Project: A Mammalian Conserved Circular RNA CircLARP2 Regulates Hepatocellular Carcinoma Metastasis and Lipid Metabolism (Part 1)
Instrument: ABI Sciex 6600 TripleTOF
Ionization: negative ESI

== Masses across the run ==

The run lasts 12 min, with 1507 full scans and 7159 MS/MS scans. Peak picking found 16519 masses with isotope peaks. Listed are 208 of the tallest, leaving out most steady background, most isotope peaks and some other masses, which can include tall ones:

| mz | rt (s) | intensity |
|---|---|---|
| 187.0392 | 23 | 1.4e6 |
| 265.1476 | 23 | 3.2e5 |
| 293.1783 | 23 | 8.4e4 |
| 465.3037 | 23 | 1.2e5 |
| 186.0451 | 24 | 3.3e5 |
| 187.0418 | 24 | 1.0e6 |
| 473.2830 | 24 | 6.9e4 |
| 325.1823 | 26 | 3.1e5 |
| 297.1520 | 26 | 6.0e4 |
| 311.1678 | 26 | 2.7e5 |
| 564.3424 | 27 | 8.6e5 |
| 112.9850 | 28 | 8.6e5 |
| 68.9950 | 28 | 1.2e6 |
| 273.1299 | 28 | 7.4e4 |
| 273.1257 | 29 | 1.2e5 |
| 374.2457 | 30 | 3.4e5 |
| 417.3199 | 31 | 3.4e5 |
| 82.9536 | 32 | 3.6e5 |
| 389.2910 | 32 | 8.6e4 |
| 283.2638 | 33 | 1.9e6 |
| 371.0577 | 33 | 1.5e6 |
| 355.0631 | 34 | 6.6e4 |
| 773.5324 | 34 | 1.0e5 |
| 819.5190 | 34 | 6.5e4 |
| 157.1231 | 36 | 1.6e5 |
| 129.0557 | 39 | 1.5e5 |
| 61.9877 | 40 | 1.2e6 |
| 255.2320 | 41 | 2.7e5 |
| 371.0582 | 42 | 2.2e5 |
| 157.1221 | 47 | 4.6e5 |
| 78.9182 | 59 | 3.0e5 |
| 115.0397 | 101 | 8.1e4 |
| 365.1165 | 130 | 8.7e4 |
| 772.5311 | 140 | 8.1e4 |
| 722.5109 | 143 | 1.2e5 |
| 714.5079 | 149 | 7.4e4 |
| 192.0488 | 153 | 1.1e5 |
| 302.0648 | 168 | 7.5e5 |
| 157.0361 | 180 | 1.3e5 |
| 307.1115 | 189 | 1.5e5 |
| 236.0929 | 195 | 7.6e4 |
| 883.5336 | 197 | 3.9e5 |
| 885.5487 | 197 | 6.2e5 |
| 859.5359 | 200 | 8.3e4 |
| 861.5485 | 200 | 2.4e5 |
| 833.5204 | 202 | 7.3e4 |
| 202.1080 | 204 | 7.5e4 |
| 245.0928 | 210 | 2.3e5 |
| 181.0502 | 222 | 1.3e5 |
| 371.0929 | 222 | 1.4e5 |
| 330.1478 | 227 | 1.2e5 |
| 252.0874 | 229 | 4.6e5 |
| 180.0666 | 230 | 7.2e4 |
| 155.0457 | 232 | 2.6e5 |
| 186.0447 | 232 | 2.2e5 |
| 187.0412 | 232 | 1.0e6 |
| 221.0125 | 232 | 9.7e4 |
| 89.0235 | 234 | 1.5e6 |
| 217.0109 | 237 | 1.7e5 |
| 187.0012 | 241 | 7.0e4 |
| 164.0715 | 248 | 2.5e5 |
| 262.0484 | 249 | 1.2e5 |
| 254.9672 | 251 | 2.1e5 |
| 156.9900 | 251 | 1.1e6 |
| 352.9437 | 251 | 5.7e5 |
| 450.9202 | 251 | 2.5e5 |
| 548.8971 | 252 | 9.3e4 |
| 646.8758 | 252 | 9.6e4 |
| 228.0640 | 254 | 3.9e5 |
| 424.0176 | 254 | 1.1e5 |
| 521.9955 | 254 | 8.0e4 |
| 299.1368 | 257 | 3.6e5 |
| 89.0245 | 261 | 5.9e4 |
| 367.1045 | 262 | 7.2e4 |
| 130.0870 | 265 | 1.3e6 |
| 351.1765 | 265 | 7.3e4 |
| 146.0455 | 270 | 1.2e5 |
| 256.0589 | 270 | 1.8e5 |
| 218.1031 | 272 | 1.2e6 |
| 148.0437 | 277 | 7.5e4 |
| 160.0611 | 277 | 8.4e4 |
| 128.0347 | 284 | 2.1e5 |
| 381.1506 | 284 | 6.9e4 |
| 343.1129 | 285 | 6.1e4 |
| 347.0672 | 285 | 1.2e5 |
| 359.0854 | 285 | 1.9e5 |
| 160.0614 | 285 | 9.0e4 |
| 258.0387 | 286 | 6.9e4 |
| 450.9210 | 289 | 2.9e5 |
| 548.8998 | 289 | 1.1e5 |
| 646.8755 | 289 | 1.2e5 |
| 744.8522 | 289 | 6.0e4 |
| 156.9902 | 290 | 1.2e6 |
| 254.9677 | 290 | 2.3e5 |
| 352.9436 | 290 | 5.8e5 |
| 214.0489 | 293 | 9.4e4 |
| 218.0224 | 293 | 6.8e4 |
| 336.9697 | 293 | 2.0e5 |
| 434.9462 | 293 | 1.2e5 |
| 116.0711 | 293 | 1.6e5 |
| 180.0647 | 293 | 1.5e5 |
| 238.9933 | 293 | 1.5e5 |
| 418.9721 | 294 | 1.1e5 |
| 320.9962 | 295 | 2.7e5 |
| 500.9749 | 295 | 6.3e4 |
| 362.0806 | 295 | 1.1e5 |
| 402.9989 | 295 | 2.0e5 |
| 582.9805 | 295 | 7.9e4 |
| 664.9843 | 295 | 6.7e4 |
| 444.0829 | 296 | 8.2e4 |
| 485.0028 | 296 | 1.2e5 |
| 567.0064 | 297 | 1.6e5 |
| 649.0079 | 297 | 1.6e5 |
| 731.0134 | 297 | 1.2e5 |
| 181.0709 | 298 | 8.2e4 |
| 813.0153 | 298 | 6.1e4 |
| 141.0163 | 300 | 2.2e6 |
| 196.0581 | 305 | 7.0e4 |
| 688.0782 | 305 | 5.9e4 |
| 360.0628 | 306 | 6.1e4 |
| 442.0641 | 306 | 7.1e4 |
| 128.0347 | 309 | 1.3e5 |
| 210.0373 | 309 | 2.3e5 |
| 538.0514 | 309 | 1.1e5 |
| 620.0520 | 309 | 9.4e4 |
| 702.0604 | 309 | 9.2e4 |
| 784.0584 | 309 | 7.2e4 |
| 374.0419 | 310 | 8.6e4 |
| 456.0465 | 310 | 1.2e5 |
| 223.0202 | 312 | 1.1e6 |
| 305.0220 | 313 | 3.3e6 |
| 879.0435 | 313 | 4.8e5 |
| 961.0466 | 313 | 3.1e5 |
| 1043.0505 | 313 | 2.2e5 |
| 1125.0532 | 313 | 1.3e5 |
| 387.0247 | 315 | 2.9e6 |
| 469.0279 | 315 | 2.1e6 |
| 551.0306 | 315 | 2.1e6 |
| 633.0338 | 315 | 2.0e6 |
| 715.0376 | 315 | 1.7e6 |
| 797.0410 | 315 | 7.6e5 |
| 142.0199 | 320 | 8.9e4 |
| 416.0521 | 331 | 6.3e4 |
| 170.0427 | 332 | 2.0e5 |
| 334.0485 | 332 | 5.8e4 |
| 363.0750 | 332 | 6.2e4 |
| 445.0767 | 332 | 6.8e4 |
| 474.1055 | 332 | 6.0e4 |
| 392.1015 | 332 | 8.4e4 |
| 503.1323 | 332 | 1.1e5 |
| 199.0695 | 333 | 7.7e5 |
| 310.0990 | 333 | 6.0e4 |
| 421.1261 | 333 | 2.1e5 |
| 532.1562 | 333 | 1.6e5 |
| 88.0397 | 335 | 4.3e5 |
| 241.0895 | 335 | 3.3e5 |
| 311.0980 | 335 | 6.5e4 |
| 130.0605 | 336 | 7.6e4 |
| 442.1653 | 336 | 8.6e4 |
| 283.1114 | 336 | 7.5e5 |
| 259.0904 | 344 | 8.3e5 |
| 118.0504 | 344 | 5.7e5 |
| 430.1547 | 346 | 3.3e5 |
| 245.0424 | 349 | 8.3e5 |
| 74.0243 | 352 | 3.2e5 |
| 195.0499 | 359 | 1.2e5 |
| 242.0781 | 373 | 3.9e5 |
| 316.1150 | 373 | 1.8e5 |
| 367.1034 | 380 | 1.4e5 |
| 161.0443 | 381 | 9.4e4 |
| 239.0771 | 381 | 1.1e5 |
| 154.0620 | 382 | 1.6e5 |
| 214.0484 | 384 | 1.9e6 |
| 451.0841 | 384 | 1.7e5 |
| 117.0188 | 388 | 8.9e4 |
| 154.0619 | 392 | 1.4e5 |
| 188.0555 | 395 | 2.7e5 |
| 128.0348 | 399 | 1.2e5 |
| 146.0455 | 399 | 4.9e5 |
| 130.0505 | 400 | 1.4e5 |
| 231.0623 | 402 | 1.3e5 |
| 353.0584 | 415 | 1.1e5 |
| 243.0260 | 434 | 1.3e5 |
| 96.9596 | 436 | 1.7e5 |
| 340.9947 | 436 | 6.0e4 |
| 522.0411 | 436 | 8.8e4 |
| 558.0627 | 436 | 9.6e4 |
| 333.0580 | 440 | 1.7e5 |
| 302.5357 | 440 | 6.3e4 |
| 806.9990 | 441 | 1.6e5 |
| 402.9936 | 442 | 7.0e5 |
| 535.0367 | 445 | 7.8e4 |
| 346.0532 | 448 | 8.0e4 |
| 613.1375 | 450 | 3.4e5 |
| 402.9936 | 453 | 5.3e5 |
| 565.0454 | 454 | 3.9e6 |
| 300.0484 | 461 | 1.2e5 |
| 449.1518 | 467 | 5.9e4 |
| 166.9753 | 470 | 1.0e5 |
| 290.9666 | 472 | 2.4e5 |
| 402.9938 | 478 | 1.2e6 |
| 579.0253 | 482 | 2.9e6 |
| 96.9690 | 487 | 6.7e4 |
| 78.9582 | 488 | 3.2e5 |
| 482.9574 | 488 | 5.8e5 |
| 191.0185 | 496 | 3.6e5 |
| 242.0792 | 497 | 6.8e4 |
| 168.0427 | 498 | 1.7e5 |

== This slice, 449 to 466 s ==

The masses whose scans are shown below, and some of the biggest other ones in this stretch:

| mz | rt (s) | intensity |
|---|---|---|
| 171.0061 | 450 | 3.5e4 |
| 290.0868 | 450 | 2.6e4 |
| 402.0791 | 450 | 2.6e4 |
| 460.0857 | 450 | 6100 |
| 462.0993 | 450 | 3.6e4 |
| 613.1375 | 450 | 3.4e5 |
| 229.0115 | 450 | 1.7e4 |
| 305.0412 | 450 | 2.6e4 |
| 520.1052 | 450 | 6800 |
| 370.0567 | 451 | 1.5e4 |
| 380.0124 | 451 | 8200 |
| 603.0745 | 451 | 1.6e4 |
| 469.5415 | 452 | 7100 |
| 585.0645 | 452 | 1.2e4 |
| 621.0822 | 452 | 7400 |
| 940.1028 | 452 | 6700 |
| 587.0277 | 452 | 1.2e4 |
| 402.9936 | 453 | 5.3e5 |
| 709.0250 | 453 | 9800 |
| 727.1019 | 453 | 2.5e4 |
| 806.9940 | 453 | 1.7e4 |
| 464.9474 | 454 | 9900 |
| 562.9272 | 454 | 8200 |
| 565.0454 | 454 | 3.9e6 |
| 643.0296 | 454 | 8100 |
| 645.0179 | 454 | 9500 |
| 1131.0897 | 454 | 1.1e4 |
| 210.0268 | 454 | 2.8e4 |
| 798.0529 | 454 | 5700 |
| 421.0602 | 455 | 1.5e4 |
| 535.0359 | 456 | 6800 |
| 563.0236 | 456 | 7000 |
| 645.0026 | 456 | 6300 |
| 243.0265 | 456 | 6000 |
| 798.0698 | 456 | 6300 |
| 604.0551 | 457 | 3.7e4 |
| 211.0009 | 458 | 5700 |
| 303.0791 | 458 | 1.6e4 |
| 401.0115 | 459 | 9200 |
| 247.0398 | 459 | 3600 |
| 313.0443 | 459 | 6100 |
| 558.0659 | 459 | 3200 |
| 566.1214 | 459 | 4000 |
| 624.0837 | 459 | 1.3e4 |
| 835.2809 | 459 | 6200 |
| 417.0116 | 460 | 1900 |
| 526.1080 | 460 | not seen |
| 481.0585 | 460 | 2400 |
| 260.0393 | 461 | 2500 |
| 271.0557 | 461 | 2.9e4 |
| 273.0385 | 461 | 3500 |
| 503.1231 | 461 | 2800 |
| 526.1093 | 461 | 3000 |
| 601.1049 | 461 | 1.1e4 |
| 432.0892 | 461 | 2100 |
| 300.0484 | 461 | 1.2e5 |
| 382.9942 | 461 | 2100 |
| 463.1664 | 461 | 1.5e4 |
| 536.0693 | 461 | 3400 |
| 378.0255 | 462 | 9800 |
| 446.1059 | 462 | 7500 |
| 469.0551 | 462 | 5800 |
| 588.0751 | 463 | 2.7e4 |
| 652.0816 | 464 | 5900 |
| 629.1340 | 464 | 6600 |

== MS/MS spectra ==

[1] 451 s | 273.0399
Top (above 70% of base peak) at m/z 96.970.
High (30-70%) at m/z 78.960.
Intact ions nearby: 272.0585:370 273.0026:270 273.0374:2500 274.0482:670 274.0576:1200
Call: Ion C7H14O9P-, likely [M-H]- of C7H15O9P; structure open.
Candidates for C7H15O9P [M-H]-, with the chance of each:
COP(=O)(O)OC1C(O)C(O)C(O)C(O)C1O (0.14)
COP(=O)(O)OC1OC(CO)C(O)C(O)C1O (0.07)
not listed (0.79)
Peak formulas, by exact mass:
78.960 = O3P-
96.970 = H2O4P-

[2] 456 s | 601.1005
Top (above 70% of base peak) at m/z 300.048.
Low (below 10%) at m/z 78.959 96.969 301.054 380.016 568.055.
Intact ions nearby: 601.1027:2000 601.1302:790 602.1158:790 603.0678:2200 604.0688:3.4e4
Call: The ion is C16H31N2O18P2-.
Peak formulas, by exact mass:
78.959 = O3P-
380.016 = C8H16NO12P2-

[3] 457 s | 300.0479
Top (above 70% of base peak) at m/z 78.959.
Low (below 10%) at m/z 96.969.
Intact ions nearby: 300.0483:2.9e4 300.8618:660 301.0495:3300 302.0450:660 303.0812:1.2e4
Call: The ion is C8H15NO9P-. Possibly formed in the source.
Peak formulas, by exact mass:
78.959 = O3P-
96.969 = H2O4P-

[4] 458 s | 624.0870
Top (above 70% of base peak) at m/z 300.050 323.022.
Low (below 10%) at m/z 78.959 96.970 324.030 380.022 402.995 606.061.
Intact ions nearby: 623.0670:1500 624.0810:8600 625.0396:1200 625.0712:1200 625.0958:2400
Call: Candidate ion formulas, none certain: C17H28N3O18P2-, score 0.35.

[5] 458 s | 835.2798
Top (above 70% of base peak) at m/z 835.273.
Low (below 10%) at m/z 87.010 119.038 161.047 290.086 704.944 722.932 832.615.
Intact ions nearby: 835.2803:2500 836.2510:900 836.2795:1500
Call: Ion formula probably C31H51N2O24-.
Candidates for C31H52N2O24 [M-H]-, with the chance of each:
alpha-Neup5Ac-(2->3)-Galp-(1->4)-GlcpNAc-(1->2)-Manp, CC(=O)NC1C(OC2C(O)OC(CO)C(O)C2O)OC(CO)C(OC2OC(CO)C(O)C(OC3(C(=O)O)CC(O)C(NC(C)=O)C(C(O)C(O)CO)O3)C2O)C1O (0.14)
beta-GalpNAc-(1->4)-[alpha-Neup5Ac-(2->3)]-Galp-(1->4)-Glcp, CC(=O)NC1C(OC2C(CO)OC(OC3C(CO)OC(O)C(O)C3O)C(O)C2OC2(C(=O)O)CC(O)C(NC(C)=O)C(C(O)C(O)CO)O2)OC(CO)C(O)C1O (0.06)
CC(=O)NC1C(OC2C(O)OC(CO)C(O)C2O)OC(CO)C(OC2OC(CO)C(O)C(O)C2OC2(C(=O)O)CC(O)C(NC(C)=O)C(C(O)C(O)CO)O2)C1O (0.04)
CC(=O)NC1C(OC2C(CO)OC(OC3C(O)C(O)OC(CO)C3O)C(O)C2O)OC(COC2(C(=O)O)CC(O)C(NC(C)=O)C(C(O)C(O)CO)O2)C(O)C1O (0.03)
CC(=O)NC1C(OC2C(O)C(COC3(C(=O)O)CC(O)C(NC(C)=O)C(C(O)C(O)CO)O3)OC(OC3C(CO)OC(O)C(O)C3O)C2O)OC(CO)C(O)C1O (0.03)
not listed (0.70)
Peak formulas, by exact mass:
290.086 = C11H16NO8-
835.273 = precursor

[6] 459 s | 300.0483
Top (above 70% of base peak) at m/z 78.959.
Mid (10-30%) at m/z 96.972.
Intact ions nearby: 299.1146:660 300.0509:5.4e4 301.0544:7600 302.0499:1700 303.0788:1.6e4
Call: The ion is C8H15NO9P-. Possibly formed in the source.
Peak formulas, by exact mass:
78.959 = O3P-

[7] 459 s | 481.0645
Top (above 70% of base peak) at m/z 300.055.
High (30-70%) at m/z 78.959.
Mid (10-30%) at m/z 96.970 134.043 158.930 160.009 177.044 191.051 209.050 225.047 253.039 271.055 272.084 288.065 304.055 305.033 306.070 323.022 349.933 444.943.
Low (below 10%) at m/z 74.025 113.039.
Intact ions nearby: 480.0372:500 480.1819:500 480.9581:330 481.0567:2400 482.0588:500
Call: Losses from the precursor: C6H8O6 to 305.033. Low-mass fragments fit 74.025 C2H4NO2-.

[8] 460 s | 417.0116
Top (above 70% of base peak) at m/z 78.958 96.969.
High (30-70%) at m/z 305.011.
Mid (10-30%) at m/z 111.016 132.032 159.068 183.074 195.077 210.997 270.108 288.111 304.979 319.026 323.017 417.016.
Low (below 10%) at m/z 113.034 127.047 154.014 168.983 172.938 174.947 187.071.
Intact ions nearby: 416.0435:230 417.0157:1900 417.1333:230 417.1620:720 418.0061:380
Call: The ion is C10H15N2O12P2-. A better scan would help confirm this.
Peak formulas, by exact mass:
78.958 = O3P-
96.969 = H2O4P-
113.034 = C4H5N2O2-
154.014 = C6H4NO4-
174.947 = C3HN2O3P2-
187.071 = C7H11N2O4-
195.077 = C9H11N2O3-

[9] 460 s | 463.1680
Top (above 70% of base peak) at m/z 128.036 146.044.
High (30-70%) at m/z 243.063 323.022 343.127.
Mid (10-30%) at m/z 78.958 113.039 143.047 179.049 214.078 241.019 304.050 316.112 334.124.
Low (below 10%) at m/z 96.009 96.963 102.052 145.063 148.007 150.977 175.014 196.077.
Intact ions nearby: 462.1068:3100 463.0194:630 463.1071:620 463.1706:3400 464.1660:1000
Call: The ion is C17H27N4O11-.
Peak formulas, by exact mass:
96.009 = C4H2NO2-
113.039 = C9H5-
128.036 = C5H6NO3-
145.063 = C5H9N2O3-
179.049 = C13H7O-
196.077 = C13H10NO-
243.063 = C9H11N2O6-
316.112 = C12H18N3O7-
334.124 = C12H20N3O8-
343.127 = C13H19N4O7-

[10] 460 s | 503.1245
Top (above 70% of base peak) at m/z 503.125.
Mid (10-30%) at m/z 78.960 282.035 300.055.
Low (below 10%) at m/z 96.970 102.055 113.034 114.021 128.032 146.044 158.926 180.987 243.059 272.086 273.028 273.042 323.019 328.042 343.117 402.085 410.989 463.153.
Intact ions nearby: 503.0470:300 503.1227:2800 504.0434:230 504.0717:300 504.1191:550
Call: Ion C16H28N2O14P-, likely [M-H]- of C16H29N2O14P; structure open. A better scan would help confirm this.
Candidates for C16H29N2O14P [M-H]-, with the chance of each:
diacetylchitobiose-6'-phosphate, CC(=O)NC1C(O)OC(CO)C(OC2OC(COP(=O)(O)O)C(O)C(O)C2NC(C)=O)C1O (0.07)
alpha-ManpAc-(1-P-6)-ManpAc, CC(=O)NC1C(O)OC(COP(=O)(O)OC2OC(CO)C(O)C(O)C2NC(C)=O)C(O)C1O (0.04)
not listed (0.89)
Peak formulas, by exact mass:
78.960 = O3P-
96.970 = H2O4P-
102.055 = C4H8NO2-
113.034 = C4H5N2O2-
146.044 = C5H8NO4-
300.055 = C8H14NO11-
328.042 = C9H15NO10P-
343.117 = C12H24O9P-
503.125 = precursor

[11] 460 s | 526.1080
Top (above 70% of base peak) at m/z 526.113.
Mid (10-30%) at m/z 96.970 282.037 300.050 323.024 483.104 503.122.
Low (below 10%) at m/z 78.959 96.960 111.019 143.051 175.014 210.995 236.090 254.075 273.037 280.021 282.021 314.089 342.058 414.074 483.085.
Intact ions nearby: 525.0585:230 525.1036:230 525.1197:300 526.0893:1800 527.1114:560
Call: Ion formula probably C18H21N7O10P-. Another ion of the same compound would help confirm this.
Peak formulas, by exact mass:
78.959 = O3P-
96.970 = H2O4P-
111.019 = C4H3N2O2-
143.051 = C10H7O-
483.104 = C17H20N6O9P-
526.113 = precursor

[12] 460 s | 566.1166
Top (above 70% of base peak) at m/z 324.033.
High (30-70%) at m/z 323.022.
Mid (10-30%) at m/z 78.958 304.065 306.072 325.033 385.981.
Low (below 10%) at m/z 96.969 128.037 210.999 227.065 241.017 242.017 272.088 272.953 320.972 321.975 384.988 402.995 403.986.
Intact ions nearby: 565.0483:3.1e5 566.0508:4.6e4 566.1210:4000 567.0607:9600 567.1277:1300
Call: Appears at about the same time as scan 10, and together they fit one molecule, C16H29N2O14P, as [M-H]- there and [M+NO3]- here. Going by this scan only: Candidate ion formulas, none certain: C16H30N3O15P2-, score 0.11. The spectrum may be mixed.

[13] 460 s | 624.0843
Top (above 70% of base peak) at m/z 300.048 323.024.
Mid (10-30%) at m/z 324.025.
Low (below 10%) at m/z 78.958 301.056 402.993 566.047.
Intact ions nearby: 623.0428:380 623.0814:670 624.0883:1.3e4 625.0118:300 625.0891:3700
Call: Candidate ion formulas, none certain: C17H28N3O18P2-, score 0.66. Top candidate: [M-H]- of C17H29N3O18P2.

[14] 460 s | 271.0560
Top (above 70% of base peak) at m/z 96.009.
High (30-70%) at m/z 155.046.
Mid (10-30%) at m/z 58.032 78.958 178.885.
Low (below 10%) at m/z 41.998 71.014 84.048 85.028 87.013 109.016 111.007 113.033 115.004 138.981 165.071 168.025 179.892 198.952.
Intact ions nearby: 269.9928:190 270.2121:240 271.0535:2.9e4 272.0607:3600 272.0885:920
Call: Ion C10H11N2O7-, likely [M-H]- of C10H12N2O7; structure open.
Candidates for C10H12N2O7 [M-H]-, with the chance of each:
CC(=O)NC1CC(=O)N(C(CC(=O)O)C(=O)O)C1=O (in silico) (0.21)
not listed (0.79)
Peak formulas, by exact mass:
41.998 = CNO-
71.014 = C3H3O2-
96.009 = C4H2NO2-
111.007 = C5H3O3-
115.004 = C4H3O4-
155.046 = C6H7N2O3-

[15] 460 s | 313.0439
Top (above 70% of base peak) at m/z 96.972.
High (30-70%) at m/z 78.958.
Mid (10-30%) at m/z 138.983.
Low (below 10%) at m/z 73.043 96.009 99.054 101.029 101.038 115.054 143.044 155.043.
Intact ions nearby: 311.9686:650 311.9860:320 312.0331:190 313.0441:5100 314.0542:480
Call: [M-H]- of C8H15N2O9P; best candidate, uncertain: Phosphoribosyl-N-formylglycineamide, O=CNCC(=O)NC1OC(COP(=O)(O)O)C(O)C1O.
Candidates for C8H15N2O9P [M-H]-, with the chance of each:
Phosphoribosyl-N-formylglycineamide, O=CNCC(=O)NC1OC(COP(=O)(O)O)C(O)C1O (0.66)
O=CNCC(=O)NC1OCC(O)C(O)C1OP(=O)(O)O (0.03)
not listed (0.31)
Peak formulas, by exact mass:
78.958 = O3P-
96.009 = C4H2NO2-
101.038 = C8H5-

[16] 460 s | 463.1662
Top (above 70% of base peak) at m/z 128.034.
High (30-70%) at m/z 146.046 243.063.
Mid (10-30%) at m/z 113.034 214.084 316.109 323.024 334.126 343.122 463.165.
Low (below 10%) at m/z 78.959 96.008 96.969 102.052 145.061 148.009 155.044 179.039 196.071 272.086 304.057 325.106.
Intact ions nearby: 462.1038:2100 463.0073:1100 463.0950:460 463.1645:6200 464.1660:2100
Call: Ion C17H27N4O11-, likely [M-H]- of C17H28N4O11; structure open.
Candidates for C17H28N4O11 [M-H]-, with the chance of each:
CC(=O)NC1C(NC(=O)CC(N)C(=O)NC(CCC(=O)O)C(=O)O)OC(CO)C(O)C1O (in silico) (0.11)
not listed (0.89)
Peak formulas, by exact mass:
96.008 = C4H2NO2-
113.034 = C4H5N2O2-
128.034 = C5H6NO3-
145.061 = C5H9N2O3-
146.046 = C5H8NO4-
196.071 = C8H10N3O3-
243.063 = C9H11N2O6-
272.086 = C10H14N3O6-
463.165 = precursor

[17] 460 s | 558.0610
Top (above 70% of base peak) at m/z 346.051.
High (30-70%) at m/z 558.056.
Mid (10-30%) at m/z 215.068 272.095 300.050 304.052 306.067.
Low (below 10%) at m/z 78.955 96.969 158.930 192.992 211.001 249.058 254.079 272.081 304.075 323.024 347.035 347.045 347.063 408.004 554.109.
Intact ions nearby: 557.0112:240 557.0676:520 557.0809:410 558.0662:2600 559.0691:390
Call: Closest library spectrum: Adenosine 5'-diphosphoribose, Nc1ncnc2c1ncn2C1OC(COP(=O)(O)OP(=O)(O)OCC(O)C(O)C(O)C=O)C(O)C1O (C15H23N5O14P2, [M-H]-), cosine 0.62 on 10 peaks; too weak to name it. Candidate ion formulas, none certain: C16H21N3O17P-, score 0.10.

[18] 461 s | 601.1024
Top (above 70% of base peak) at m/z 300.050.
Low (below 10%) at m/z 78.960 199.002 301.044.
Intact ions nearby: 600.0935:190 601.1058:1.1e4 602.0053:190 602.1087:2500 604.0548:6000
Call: The ion is C16H31N2O18P2-.

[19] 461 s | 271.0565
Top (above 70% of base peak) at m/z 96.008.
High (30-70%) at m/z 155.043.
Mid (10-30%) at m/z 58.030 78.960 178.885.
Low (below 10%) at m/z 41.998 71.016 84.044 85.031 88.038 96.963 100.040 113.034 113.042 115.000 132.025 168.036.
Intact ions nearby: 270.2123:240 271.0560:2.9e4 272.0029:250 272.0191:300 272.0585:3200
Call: Ion C10H11N2O7-, likely [M-H]- of C10H12N2O7; structure open. Class: Carboxylic acids and derivatives.
Candidates for C10H12N2O7 [M-H]-, with the chance of each:
CC(=O)NC1CC(=O)N(C(CC(=O)O)C(=O)O)C1=O (in silico) (0.21)
not listed (0.79)
Peak formulas, by exact mass:
58.030 = C2H4NO-
84.044 = C4H6NO-
96.008 = C4H2NO2-
113.034 = C4H5N2O2-

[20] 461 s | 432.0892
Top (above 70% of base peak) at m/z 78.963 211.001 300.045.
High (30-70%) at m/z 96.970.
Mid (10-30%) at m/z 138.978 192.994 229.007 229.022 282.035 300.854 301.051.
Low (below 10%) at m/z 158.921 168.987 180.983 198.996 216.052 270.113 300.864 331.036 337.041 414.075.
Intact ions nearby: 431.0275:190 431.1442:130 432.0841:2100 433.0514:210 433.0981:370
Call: Ion C13H23NO13P-, likely [M-H]- of C13H24NO13P; structure open. Class: Organooxygen compounds.
Peak formulas, by exact mass:
96.970 = H2O4P-
216.052 = C8H10NO6-
270.113 = C9H21NO6P-
300.045 = C8H15NO9P-

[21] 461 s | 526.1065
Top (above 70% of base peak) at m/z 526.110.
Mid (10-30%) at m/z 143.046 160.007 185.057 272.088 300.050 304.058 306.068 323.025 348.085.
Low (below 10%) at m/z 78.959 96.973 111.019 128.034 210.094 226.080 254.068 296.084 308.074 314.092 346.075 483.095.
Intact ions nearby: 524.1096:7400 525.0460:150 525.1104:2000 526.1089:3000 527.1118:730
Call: Ion formula probably C18H21N7O10P-. Another ion of the same compound would help confirm this.
Peak formulas, by exact mass:
78.959 = O3P-
111.019 = C4H3N2O2-
128.034 = C5H6NO3-
143.046 = C5H7N2O3-
526.110 = precursor

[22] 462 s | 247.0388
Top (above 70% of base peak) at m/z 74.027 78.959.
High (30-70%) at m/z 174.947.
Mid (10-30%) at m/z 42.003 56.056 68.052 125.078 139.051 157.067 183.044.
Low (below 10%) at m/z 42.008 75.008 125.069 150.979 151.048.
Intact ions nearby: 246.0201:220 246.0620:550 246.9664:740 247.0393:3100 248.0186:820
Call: The ion is C8H11N2O5S-. A better scan would help confirm this. Much of the strong signal is not assigned to this ion.

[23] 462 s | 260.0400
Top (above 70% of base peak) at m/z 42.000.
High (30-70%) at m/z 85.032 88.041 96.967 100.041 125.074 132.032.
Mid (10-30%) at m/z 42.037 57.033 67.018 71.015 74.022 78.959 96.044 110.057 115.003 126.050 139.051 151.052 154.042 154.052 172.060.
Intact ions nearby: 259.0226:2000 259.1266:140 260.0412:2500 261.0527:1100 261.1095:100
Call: Low-mass fragments fit 115.003 C4H3O4-, 100.041 C4H6NO2-, 88.041 C3H6NO2-, 71.015 C3H3O2-.

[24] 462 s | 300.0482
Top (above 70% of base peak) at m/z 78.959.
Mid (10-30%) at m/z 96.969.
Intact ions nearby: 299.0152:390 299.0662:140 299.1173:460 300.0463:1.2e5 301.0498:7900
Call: The ion is C8H15NO9P-. Possibly formed in the source.
Peak formulas, by exact mass:
78.959 = O3P-
96.969 = H2O4P-

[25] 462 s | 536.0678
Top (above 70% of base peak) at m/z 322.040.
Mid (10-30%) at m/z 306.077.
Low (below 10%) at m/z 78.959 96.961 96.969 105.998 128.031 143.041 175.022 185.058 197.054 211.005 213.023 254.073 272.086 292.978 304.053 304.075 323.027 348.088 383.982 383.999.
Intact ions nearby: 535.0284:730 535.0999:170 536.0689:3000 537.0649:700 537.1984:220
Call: Ion C14H24N3O15P2-, likely [M-H]- of C14H25N3O15P2; structure open.
Candidates, with the chance of each:
Cytidine diphosphate ribitol, N=c1ccn(C2OC(COP(=O)(O)OP(=O)(O)OCC(O)C(O)C(O)CO)C(O)C2O)c(O)n1 as [M-H]- (0.38)
CC(O)(CO)C(O)COP(=O)(O)OOP(=O)(O)OCC1OC(n2ccc(N)nc2=O)C(O)C1O as [M-H]- (0.06)
CC(O)(C(O)CO)C(O)OP(=O)(OCC1OC(n2ccc(N)nc2=O)C(O)C1O)OP(=O)(O)O as [M-H]- (0.06)
CDP-glycerol, N=c1ccn(C2OC(COP(=O)(O)OP(=O)(O)OCC(O)CO)C(O)C2O)c(O)n1 as [M+CH3COO]- (0.05)
not listed (0.45)
Peak formulas, by exact mass:
78.959 = O3P-

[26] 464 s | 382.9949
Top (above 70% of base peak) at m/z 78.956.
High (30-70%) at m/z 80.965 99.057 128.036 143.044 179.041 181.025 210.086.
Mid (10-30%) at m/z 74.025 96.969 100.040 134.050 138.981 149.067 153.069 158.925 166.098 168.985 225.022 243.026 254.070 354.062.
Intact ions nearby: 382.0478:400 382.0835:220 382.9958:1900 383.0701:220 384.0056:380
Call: Low-mass fragments fit 99.057 C4H7N2O-, 74.025 C2H4NO2-.

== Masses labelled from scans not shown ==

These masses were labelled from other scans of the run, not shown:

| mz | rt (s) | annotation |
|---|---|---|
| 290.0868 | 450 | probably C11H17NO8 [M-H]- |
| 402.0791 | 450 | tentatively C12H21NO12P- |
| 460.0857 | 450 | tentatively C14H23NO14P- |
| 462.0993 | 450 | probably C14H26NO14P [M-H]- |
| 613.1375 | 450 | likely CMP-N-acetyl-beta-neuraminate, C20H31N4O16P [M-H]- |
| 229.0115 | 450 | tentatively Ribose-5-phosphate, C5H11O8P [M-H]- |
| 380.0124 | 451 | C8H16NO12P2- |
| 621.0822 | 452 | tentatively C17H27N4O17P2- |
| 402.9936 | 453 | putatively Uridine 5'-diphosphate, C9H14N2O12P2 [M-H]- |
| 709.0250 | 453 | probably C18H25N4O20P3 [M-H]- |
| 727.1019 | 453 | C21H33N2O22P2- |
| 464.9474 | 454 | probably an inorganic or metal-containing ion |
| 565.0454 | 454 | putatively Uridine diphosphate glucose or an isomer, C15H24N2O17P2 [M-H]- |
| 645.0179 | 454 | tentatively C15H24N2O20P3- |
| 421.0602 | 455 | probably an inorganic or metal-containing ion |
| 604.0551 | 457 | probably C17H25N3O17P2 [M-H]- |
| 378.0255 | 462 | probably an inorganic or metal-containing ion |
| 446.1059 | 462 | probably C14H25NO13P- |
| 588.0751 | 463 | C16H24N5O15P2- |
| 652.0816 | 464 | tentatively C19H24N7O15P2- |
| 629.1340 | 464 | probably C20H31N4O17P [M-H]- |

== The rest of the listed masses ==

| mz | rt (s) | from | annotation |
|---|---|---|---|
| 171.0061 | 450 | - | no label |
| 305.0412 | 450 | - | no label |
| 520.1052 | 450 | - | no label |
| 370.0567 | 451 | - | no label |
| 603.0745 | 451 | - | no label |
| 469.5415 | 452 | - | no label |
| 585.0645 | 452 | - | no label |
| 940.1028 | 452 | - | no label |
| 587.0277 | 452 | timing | probably [M+Na-2H]- of the molecule that gives 565.0454 (putatively Uridine diphosphate glucose or an isomer) |
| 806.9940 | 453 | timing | probably [2M-H]- of the molecule that gives 402.9936 (putatively Uridine 5'-diphosphate) |
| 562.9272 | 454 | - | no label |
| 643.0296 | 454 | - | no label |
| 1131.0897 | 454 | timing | probably [2M-H]- of the molecule that gives 565.0454 (putatively Uridine diphosphate glucose or an isomer) |
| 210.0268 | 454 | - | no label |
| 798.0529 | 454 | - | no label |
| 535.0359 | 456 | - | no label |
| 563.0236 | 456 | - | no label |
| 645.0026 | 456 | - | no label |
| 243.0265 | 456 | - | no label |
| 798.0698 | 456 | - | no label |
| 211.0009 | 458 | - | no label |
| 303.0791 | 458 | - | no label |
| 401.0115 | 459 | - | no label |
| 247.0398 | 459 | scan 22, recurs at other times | probably C8H11N2O5S- (the spectrum may be mixed) (perhaps background, or a peak's tail) |
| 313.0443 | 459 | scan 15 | tentatively Phosphoribosyl-N-formylglycineamide, C8H15N2O9P [M-H]- |
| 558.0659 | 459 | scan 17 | no label |
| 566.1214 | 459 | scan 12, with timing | probably [M+NO3]- of the molecule that gives 503.1231 (C16H29N2O14P) |
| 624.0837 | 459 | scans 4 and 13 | no label |
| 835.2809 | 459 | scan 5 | tentatively C31H51N2O24- |
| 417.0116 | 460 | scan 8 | probably C10H15N2O12P2- |
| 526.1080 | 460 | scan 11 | tentatively C18H21N7O10P- (not in the survey scan, so doubtful) |
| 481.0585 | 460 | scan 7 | no label |
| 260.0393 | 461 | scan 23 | no label |
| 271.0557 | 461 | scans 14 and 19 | probably C10H12N2O7 [M-H]- |
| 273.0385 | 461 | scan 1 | probably C7H15O9P [M-H]- |
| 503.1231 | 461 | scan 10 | probably C16H29N2O14P [M-H]- |
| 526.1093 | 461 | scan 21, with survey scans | probably an isotope peak of 524.1118, and not the ion that its scan alone suggests |
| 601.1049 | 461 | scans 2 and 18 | C16H31N2O18P2- |
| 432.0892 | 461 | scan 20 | probably C13H24NO13P [M-H]- |
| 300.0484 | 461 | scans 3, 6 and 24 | C8H15NO9P- |
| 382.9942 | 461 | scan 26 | no label |
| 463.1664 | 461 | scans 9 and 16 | probably C17H28N4O11 [M-H]- |
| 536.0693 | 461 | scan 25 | probably C14H25N3O15P2 [M-H]- |
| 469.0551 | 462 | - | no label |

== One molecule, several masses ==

- At 453 s, 2 masses probably come from one molecule, putatively Uridine 5'-diphosphate (C9H14N2O12P2): 402.9936 [M-H]- and 806.9940 [2M-H]-.
- At 454 s, 3 masses probably come from one molecule, putatively Uridine diphosphate glucose or an isomer (C15H24N2O17P2): 565.0454 [M-H]-, 587.0277 [M+Na-2H]- and 1131.0897 [2M-H]-.
- At 461 s, 2 masses probably come from one molecule, C16H29N2O14P: 503.1231 [M-H]- and 566.1214 [M+NO3]-.